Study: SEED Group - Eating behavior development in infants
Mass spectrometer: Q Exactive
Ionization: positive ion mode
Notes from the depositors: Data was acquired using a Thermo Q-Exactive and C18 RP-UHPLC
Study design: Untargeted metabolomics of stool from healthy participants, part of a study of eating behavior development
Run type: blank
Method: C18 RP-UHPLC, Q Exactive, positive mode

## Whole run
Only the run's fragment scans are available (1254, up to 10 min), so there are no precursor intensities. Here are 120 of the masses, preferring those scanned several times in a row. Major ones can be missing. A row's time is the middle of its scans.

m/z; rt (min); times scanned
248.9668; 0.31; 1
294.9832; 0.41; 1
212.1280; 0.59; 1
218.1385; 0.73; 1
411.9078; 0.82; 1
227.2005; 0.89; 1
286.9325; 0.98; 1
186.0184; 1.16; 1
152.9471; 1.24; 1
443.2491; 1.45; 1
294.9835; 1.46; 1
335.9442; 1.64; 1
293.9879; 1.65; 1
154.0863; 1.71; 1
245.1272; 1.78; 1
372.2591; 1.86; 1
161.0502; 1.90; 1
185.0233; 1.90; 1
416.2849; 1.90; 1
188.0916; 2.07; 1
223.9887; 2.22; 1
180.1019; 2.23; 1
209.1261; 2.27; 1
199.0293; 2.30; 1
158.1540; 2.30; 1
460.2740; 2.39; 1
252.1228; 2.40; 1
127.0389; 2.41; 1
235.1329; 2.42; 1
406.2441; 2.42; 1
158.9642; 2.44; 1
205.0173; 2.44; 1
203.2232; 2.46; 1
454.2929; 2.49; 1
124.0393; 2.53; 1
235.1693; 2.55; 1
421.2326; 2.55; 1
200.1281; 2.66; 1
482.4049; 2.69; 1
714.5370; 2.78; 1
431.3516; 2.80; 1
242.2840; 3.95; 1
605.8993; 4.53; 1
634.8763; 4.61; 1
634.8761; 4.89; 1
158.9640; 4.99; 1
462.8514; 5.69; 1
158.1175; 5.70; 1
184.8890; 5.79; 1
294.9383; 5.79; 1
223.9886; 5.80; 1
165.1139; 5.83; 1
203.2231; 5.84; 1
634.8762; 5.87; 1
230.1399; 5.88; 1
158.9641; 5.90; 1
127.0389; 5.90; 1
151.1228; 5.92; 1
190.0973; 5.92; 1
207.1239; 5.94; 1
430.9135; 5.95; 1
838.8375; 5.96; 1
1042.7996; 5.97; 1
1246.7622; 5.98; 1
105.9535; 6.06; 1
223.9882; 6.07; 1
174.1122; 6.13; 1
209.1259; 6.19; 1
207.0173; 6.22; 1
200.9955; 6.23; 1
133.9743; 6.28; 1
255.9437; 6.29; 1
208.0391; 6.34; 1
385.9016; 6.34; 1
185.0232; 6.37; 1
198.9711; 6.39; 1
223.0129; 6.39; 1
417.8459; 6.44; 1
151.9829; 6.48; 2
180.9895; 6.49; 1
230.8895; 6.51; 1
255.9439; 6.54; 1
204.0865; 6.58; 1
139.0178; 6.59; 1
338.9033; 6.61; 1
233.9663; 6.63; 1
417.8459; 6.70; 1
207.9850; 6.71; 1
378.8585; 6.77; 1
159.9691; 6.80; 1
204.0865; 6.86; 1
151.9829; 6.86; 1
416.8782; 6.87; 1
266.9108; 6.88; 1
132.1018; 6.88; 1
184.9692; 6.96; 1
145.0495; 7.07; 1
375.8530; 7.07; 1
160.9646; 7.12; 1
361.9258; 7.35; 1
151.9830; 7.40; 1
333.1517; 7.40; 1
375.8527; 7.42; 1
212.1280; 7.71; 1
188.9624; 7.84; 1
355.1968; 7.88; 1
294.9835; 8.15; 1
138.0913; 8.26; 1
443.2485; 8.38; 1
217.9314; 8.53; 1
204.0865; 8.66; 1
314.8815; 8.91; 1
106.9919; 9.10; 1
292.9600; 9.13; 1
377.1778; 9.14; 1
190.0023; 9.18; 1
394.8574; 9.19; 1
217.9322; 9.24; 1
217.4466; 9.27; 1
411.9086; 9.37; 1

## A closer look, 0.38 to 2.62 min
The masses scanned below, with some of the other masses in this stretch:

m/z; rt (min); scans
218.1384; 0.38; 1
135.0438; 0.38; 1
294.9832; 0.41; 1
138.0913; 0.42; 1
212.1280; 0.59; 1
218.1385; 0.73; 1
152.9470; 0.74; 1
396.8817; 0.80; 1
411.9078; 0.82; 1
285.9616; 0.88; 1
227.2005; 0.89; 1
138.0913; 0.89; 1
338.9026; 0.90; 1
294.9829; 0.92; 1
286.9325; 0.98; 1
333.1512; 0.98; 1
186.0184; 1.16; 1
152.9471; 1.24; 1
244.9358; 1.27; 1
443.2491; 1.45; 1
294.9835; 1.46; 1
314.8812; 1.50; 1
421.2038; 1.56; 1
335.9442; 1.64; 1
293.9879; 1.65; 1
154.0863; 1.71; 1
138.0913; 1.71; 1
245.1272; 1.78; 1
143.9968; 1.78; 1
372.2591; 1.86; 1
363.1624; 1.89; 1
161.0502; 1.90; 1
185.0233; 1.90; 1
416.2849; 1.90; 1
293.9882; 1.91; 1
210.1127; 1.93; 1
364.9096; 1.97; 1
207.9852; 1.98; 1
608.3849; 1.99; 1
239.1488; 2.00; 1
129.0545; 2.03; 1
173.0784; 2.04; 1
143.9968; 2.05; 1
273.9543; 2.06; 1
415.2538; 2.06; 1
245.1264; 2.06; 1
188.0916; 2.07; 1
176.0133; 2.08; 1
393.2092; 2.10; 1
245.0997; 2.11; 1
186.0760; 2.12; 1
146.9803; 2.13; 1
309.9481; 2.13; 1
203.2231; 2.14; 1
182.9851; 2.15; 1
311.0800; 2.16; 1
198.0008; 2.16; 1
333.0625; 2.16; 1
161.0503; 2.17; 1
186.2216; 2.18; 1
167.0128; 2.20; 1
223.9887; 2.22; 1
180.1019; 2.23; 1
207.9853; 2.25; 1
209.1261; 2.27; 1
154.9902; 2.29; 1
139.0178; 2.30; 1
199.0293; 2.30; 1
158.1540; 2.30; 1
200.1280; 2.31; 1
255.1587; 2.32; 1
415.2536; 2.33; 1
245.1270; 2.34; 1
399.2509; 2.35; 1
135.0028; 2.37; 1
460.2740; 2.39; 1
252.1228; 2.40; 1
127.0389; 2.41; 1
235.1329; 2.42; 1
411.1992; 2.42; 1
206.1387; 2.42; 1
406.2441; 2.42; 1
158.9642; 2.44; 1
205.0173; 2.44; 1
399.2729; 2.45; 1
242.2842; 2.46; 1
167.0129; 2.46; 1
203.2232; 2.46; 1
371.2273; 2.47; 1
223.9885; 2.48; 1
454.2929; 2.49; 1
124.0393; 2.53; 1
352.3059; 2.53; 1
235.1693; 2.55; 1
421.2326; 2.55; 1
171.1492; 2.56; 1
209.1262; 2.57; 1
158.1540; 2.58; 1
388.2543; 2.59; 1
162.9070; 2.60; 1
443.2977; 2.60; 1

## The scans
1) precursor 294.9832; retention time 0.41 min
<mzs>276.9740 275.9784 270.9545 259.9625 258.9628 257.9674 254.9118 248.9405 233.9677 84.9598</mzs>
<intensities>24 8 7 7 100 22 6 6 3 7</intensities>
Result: Reads as inorganic or metal-containing ion.

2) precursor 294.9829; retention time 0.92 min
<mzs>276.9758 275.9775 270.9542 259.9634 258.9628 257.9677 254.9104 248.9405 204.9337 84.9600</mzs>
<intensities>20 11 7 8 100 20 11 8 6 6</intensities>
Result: Reads as inorganic or metal-containing ion.

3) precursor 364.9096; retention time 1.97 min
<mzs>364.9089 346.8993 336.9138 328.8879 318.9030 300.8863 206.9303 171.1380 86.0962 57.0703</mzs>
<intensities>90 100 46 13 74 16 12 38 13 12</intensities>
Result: Reads as inorganic or metal-containing ion.

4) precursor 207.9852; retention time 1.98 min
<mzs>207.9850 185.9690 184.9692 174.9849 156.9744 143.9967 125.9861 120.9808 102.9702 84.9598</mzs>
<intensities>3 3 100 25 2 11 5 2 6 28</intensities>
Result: Reads as inorganic or metal-containing ion.

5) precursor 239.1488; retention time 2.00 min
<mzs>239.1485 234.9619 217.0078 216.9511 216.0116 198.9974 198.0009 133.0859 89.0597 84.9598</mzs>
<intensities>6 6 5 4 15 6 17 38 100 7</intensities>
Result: Likely pentaethylene glycol, OCCOCCOCCOCCOCCO (C10H22O6, [M+H]+). Likely class: Organooxygen compounds. This scan alone may not settle the call.
Annotated peaks: 239.1485 C10H23O6+ (precursor); 133.0859 C6H13O3+ (piece *CCOCCOCCO); 89.0597 C4H9O2+ (piece *CCOCCO)
Ranked candidates for C10H22O6 [M+H]+: pentaethylene glycol, OCCOCCOCCOCCOCCO (81%); none of these (19%)

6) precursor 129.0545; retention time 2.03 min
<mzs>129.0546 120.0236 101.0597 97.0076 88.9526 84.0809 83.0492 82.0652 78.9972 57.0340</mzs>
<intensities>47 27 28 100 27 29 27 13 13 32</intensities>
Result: Precursor loses CO to 101.0597, CH2O2 to 83.0492. By mass alone: 101.0597 C5H9O2+, 83.0492 C5H7O+, 57.0340 C3H5O+.

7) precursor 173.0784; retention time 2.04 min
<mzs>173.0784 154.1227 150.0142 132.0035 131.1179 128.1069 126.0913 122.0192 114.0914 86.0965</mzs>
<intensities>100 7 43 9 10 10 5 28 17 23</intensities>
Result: Not annotated.

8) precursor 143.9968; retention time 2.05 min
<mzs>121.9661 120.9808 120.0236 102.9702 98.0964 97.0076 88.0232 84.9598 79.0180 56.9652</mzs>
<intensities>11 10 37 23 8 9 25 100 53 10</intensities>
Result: Reads as inorganic or metal-containing ion. This scan alone may not settle the call.

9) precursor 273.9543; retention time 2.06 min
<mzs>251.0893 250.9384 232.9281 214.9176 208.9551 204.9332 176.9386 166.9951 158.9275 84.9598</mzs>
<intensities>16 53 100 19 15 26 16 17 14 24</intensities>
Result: Reads as inorganic or metal-containing ion.

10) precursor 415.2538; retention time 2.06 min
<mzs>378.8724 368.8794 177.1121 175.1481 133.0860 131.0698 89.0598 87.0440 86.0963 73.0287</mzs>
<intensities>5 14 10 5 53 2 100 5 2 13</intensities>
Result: Likely Nonaethylene glycol, OCCOCCOCCOCCOCCOCCOCCOCCOCCO or a close isomer (C18H38O10, [M+H]+). Likely class: Organooxygen compounds.
Annotated peaks: 177.1121 C8H17O4+; 175.1481 C13H19+; 133.0860 C6H13O3+; 89.0598 C4H9O2+; 87.0440 C4H7O2+; 73.0287 C3H5O2+
Ranked candidates for C18H38O10 [M+H]+: Nonaethylene glycol, OCCOCCOCCOCCOCCOCCOCCOCCOCCO (43%); none of these (57%)

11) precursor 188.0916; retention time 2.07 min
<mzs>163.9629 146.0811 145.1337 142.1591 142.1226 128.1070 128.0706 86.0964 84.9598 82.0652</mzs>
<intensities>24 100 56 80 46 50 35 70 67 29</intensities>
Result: Best ion formula, uncertain: C8H14NO4+.

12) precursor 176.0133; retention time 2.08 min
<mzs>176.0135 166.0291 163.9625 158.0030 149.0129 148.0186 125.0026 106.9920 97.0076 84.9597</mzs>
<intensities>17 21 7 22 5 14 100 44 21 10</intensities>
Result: Likely calcium adduct ion: CaC6H6N3O+.

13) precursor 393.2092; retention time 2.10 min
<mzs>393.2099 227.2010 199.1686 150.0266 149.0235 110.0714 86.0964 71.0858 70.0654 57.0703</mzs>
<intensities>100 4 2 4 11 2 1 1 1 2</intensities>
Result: By mass alone: 86.0964 C5H12N+, 71.0858 C5H11+, 70.0654 C4H8N+, 57.0703 C4H9+.

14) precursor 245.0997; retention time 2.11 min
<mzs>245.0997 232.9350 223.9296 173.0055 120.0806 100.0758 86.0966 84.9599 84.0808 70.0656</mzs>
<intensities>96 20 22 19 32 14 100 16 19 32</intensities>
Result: Best ion formula, uncertain: C14H14NO3+. The selected precursor is its M+1 isotope peak.

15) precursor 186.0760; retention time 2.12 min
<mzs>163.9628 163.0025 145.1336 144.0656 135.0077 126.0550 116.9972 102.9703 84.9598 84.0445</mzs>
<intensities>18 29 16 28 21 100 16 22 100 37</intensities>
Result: Ion formula C8H12NO4+; adduct and structure open. Some main peaks are unassigned, so the spectrum may be mixed.

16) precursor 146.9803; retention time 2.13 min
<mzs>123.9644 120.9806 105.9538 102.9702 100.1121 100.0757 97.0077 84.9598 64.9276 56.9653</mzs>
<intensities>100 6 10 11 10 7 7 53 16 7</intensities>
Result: Reads as inorganic or metal-containing ion.

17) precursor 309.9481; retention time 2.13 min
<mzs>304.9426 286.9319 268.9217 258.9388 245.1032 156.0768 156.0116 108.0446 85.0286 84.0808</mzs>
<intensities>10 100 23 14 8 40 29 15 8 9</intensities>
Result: Reads as inorganic or metal-containing ion.

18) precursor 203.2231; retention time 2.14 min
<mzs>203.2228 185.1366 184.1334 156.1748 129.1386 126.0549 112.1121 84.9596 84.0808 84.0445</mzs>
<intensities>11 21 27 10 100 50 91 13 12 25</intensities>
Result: Likely Spermine, NCCCNCCCCNCCCN or a close isomer (C10H26N4, [M+H]+). Some main peaks are unassigned, so the spectrum may be mixed.

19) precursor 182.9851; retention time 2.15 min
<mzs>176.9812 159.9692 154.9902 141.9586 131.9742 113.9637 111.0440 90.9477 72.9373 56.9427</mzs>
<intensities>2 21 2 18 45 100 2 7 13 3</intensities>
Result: Reads as inorganic or metal-containing ion.

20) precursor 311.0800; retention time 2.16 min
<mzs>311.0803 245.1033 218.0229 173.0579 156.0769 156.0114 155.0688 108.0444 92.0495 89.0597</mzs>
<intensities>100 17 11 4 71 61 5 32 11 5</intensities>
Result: [M+H]+, C12H14N4O4S, COc1cc(NS(=O)(=O)c2ccc(N)cc2)nc(OC)n1, Sulfadimethoxine [level 2]. Belongs to Benzenoids > Benzene and substituted derivatives.
Annotated peaks: 311.0803 C12H15N4O4S+ (precursor); 245.1033 C12H13N4O2+ loss of H2O2S; 218.0229 C6H8N3O4S+ (piece *S(=O)(=O)Nc1cc(OC)nc(OC)n1); 156.0769 C6H10N3O2+ (piece *Nc1cc(OC)nc(OC)n1); 156.0114 C6H6NO2S+ (piece *S(=O)(=O)c1ccc(N)cc1); 108.0444 C6H6NO+; 92.0495 C6H6N+ (piece *c1ccc(N)cc1)

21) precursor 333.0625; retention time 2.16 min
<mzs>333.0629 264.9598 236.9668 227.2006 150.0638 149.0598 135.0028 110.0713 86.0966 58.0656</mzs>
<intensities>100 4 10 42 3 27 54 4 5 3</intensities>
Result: Appears at about the same time as scan 20, and together they fit one molecule, C12H14N4O4S, as [M+H]+ there and [M+Na]+ here. So this ion is probably C12H14N4NaO4S+.

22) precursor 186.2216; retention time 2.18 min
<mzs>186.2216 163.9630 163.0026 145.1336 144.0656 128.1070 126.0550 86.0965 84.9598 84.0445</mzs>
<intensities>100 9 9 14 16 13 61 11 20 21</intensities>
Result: Best ion formula, uncertain: C12H28N+. Some main peaks are unassigned, so the spectrum may be mixed.

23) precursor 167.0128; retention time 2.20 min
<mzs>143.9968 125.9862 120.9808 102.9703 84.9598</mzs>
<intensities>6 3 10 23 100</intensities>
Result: Reads as inorganic or metal-containing ion.

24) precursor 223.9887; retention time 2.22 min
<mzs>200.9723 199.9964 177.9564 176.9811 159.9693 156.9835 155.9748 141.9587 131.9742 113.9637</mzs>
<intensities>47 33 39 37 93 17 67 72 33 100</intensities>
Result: Reads as inorganic or metal-containing ion.

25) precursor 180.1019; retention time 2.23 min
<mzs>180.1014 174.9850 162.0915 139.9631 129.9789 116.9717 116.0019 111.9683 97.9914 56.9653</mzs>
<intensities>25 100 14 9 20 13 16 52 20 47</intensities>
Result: Ion C10H14NO2+, likely [M+H]+ of C10H13NO2; structure open. Some main peaks are unassigned, so the spectrum may be mixed.

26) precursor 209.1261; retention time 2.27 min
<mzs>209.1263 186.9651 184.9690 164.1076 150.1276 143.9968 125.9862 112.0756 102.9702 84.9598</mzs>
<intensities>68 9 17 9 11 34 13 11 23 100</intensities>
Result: Ion formula C9H18N2NaO2+; adduct and structure open. This ion alone may not settle the call. Some main peaks are unassigned, so the spectrum may be mixed.

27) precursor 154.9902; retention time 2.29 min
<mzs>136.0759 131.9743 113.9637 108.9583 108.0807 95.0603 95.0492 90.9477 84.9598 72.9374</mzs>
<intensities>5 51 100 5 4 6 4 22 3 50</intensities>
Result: Reads as inorganic or metal-containing ion.

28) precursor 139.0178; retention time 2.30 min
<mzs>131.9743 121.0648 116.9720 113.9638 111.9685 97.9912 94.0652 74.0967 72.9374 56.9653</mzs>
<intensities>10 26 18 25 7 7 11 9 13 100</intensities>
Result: Reads as inorganic or metal-containing ion. This scan alone may not settle the call.

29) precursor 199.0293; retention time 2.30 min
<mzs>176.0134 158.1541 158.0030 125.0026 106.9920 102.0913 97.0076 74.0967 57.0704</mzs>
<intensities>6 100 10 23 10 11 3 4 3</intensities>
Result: Not annotated.

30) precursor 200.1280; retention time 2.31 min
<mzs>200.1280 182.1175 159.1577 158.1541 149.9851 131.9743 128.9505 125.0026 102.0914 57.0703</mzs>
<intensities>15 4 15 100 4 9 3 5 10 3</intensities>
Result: Ion formula C10H18NO3+; adduct and structure open. Some main peaks are unassigned, so the spectrum may be mixed.

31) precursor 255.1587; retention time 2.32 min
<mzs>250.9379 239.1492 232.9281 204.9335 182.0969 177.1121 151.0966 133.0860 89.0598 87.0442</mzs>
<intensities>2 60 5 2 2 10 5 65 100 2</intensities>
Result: Ion C14H23O4+, likely [M+H]+ of C14H22O4; structure open. This scan alone may not settle the call.
Annotated peaks: 151.0966 C6H15O4+

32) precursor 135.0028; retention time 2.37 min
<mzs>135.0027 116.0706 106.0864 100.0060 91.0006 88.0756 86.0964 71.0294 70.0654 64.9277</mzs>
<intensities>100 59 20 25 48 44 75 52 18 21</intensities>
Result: Not annotated.

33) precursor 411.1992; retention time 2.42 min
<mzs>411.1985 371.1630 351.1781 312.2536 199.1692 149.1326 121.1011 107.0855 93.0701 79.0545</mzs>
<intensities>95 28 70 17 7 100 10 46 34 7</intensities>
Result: Ion C19H32NaO8+, likely [M+Na]+ of C19H32O8; structure open. Likely class: Carboxylic acids and derivatives. This scan alone may not settle the call.
Annotated peaks: 411.1985 C19H32NaO8+ (precursor); 351.1781 C17H28NaO6+ loss of C2H4O2; 199.1692 C12H23O2+; 149.1326 C11H17+; 121.1011 C9H13+; 107.0855 C8H11+; 93.0701 C7H9+; 79.0545 C6H7+

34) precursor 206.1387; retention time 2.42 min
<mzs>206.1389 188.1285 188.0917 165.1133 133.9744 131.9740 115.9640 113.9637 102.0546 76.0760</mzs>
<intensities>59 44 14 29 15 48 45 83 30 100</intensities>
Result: Likely Dexpanthenol, CC(C)(CO)C(O)C(=O)NCCCO or a close isomer (C9H19NO4, [M+H]+).

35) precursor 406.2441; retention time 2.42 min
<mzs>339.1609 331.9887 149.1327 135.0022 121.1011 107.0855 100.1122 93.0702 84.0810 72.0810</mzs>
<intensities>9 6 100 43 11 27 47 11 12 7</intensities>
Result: Appears at about the same time as scan 33, and together they fit one molecule, C19H32O8, as [M+Na]+ there and [M+NH4]+ here. That would make the ion C19H36NO8+.
Annotated peaks: 149.1327 C11H17+; 121.1011 C9H13+; 107.0855 C8H11+; 93.0702 C7H9+

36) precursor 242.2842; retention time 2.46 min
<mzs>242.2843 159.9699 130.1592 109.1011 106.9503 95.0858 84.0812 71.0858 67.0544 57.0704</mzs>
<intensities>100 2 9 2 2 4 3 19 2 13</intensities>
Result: Ion formula C16H36N+; adduct and structure open. Likely class: Organonitrogen compounds.
Annotated peaks: 242.2843 C16H36N+ (precursor); 130.1592 C8H20N+; 71.0858 C5H11+; 57.0704 C4H9+

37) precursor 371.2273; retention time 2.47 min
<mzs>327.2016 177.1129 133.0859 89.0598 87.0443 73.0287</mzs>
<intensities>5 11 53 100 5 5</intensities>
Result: [M+H]+ of C16H34O9: Octaethylene glycol, OCCOCCOCCOCCOCCOCCOCCOCCO. Likely class: Organooxygen compounds.
Annotated peaks: 327.2016 C14H31O8+ loss of C2H4O; 177.1129 C8H17O4+ (piece *CCOCCOCCOCCO); 133.0859 C6H13O3+ (piece *CCOCCOCCO); 89.0598 C4H9O2+ (piece *CCOCCO); 87.0443 C4H7O2+; 73.0287 C3H5O2+
Ranked candidates for C16H34O9 [M+H]+: Octaethylene glycol, OCCOCCOCCOCCOCCOCCOCCOCCO (91%); none of these (9%)

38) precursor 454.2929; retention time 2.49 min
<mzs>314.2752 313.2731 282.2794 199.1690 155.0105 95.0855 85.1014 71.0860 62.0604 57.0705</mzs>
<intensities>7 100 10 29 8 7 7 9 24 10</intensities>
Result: lysophosphatidylethanolamine; LPE 16:0; C21H44NO7P; [M+H]+. Branching and the place of the chain on the backbone are not determined.
Annotated peaks: 313.2731 C19H37O3+; 282.2794 C18H36NO+; 199.1690 C12H23O2+; 155.0105 C3H8O5P+; 95.0855 C7H11+; 85.1014 C6H13+; 71.0860 C5H11+; 62.0604 C2H8NO+; 57.0705 C4H9+

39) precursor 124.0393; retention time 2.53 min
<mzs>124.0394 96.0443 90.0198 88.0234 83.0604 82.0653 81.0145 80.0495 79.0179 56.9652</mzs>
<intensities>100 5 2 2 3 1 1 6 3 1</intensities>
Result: Ion C6H6NO2+, likely [M+H]+ of C6H5NO2; structure open.
Annotated peaks: 124.0394 C6H6NO2+ (precursor); 96.0443 C5H6NO+ loss of CO; 80.0495 C5H6N+ loss of CO2; 79.0179 C5H3O+ loss of CH3NO
Ranked candidates for C6H5NO2 [M+H]+: nicotinic acid, O=C(O)c1cccnc1 (17%); Isonicotinic acid, O=C(O)c1ccncc1 (9%); none of these (74%)

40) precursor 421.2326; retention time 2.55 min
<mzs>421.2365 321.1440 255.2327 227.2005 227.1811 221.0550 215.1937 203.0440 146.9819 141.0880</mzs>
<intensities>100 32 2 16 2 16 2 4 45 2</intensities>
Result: Neutral formula C18H39O7P ([M+Na]+); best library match Tri(butoxyethyl)phosphate, SMILES CCCCOCCOP(=O)(OCCOCCCC)OCCOCCCC. (Organic acids and derivatives / Organic phosphoric acids and derivatives).
Annotated peaks: 421.2365 C18H39NaO7P+ (precursor); 321.1440 C12H27NaO6P+; 221.0550 C6H15NaO5P+; 203.0440 C6H13NaO4P+; 146.9819 C2H5NaO4P+; 141.0880 C6H14NaO2+

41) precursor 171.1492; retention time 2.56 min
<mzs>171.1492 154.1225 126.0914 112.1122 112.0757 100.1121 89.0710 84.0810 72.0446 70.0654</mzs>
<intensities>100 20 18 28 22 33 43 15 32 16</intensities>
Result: Ion C9H19N2O+, likely [M+H]+ of C9H18N2O; structure open.
Annotated peaks: 171.1492 C9H19N2O+ (precursor); 154.1225 C9H16NO+ loss of NH3; 126.0914 C7H12NO+ loss of C2H7N; 112.1122 C7H14N+ loss of C2H5NO; 112.0757 C6H10NO+ loss of C3H9N; 100.1121 C6H14N+ loss of C3H5NO; 89.0710 C3H9N2O+ loss of C6H10; 84.0810 C5H10N+ loss of C4H9NO; 72.0446 C3H6NO+ loss of C6H13N; 70.0654 C4H8N+

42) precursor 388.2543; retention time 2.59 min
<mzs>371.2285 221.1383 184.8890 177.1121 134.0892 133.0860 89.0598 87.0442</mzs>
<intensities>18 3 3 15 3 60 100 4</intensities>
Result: [M+NH4]+ of C16H34O9: Octaethylene glycol, OCCOCCOCCOCCOCCOCCOCCOCCO. Likely class: Organooxygen compounds.
Annotated peaks: 371.2285 C16H35O9+ loss of NH3; 177.1121 C8H17O4+ (piece *CCOCCOCCOCCO); 133.0860 C6H13O3+ (piece *CCOCCOCCO); 89.0598 C4H9O2+ (piece *CCOCCO); 87.0442 C4H7O2+
Ranked candidates for C16H34O9 [M+NH4]+: Octaethylene glycol, OCCOCCOCCOCCOCCOCCOCCOCCO (90%); none of these (10%)

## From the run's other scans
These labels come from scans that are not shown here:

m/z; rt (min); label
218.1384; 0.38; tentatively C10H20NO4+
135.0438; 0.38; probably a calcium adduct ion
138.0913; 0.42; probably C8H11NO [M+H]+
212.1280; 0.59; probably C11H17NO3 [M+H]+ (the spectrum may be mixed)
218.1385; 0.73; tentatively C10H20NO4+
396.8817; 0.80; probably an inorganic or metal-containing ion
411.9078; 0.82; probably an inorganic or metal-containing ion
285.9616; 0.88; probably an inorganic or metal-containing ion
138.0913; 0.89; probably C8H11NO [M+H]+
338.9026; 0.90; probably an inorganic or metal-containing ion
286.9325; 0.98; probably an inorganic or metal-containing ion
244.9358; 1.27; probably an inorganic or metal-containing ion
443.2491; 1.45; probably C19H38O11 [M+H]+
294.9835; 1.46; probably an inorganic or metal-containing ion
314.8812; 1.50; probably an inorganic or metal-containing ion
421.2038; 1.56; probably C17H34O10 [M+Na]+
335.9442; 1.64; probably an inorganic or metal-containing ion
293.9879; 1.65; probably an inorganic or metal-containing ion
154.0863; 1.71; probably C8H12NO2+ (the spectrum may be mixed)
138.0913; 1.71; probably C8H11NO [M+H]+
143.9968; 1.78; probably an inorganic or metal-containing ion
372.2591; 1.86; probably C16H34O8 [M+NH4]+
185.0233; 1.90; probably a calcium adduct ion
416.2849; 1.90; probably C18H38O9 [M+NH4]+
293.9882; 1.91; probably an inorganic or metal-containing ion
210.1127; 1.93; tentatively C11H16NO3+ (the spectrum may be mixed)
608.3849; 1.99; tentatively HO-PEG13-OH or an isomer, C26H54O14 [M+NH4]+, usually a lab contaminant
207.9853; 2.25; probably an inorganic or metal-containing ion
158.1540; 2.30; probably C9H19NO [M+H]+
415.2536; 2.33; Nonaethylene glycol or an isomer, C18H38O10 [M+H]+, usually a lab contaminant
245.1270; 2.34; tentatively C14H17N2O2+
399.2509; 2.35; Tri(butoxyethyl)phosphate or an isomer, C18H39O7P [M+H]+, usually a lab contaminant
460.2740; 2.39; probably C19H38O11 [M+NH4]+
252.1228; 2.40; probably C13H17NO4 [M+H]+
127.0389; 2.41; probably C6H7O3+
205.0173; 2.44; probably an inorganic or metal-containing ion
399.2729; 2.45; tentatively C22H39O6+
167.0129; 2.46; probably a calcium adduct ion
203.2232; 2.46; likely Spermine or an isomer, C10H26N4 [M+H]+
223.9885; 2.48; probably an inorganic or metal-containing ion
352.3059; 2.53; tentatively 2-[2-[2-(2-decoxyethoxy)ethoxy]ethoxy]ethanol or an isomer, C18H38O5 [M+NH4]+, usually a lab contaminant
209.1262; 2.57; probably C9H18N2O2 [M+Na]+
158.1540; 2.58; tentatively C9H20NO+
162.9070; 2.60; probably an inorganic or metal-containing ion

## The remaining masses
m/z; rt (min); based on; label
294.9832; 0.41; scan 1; probably an inorganic or metal-containing ion
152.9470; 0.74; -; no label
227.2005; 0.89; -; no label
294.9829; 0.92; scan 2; probably an inorganic or metal-containing ion
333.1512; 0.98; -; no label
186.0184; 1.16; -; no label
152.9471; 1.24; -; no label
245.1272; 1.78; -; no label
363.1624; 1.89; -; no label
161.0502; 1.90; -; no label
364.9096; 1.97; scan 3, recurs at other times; probably an inorganic or metal-containing ion (perhaps background, or a peak's tail)
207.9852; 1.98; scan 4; probably an inorganic or metal-containing ion
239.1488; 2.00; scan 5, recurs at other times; likely pentaethylene glycol, C10H22O6 [M+H]+, usually a lab contaminant (perhaps background, or a peak's tail)
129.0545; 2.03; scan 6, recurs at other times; no label (perhaps background, or a peak's tail)
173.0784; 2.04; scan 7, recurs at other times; no label (perhaps background, or a peak's tail)
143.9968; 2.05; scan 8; probably an inorganic or metal-containing ion
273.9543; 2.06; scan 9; probably an inorganic or metal-containing ion
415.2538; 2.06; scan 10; likely Nonaethylene glycol or an isomer, C18H38O10 [M+H]+, usually a lab contaminant
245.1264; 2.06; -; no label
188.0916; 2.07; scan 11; tentatively C8H14NO4+
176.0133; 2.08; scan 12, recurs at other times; probably a calcium adduct ion (perhaps background, or a peak's tail)
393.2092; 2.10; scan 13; no label
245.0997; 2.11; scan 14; perhaps an isotope peak of C14H14NO3+
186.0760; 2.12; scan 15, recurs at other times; probably C8H12NO4+ (the spectrum may be mixed) (perhaps background, or a peak's tail)
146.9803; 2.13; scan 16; probably an inorganic or metal-containing ion
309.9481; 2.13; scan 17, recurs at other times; probably an inorganic or metal-containing ion (perhaps background, or a peak's tail)
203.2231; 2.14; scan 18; likely Spermine or an isomer, C10H26N4 [M+H]+ (the spectrum may be mixed)
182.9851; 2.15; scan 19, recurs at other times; probably an inorganic or metal-containing ion (perhaps background, or a peak's tail)
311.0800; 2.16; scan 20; putatively Sulfadimethoxine, C12H14N4O4S [M+H]+, often an added standard
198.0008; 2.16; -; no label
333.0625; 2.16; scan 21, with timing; probably [M+Na]+ of the molecule that gives 311.0800 (putatively Sulfadimethoxine), often an added standard
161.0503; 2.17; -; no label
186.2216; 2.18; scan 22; tentatively C12H28N+ (the spectrum may be mixed)
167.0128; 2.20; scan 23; probably an inorganic or metal-containing ion
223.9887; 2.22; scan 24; probably an inorganic or metal-containing ion
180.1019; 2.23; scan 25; probably C10H13NO2 [M+H]+ (the spectrum may be mixed)
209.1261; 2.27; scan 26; probably C9H18N2NaO2+ (the spectrum may be mixed)
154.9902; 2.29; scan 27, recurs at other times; probably an inorganic or metal-containing ion (perhaps background, or a peak's tail)
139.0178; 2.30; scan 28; probably an inorganic or metal-containing ion
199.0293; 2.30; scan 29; no label
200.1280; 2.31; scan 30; probably C10H18NO3+ (the spectrum may be mixed)
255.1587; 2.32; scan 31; probably C14H22O4 [M+H]+
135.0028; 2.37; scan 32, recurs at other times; no label (perhaps background, or a peak's tail)
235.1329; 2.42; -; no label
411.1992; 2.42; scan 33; probably C19H32O8 [M+Na]+
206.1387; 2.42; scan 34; likely Dexpanthenol or an isomer, C9H19NO4 [M+H]+
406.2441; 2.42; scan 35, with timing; probably [M+NH4]+ of the molecule that gives 411.1992 (C19H32O8)
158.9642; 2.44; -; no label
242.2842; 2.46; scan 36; C16H36N+
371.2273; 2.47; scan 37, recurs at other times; Octaethylene glycol, C16H34O9 [M+H]+, usually a lab contaminant (perhaps background, or a peak's tail)
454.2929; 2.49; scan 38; LPE 16:0, C21H44NO7P [M+H]+
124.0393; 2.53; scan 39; probably C6H5NO2 [M+H]+
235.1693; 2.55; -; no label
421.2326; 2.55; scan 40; putatively Tri(butoxyethyl)phosphate, C18H39O7P [M+Na]+, usually a lab contaminant
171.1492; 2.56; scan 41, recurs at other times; probably C9H18N2O [M+H]+ (perhaps background, or a peak's tail)
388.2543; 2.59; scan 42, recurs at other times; Octaethylene glycol, C16H34O9 [M+NH4]+, usually a lab contaminant (perhaps background, or a peak's tail)
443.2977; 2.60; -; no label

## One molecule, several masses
- At 2.16 min, 2 masses probably come from one molecule, putatively Sulfadimethoxine (C12H14N4O4S), often an added standard: 311.0800 [M+H]+ and 333.0625 [M+Na]+.
- At 2.42 min, 2 masses probably come from one molecule, C19H32O8: 411.1992 [M+Na]+ and 406.2441 [M+NH4]+.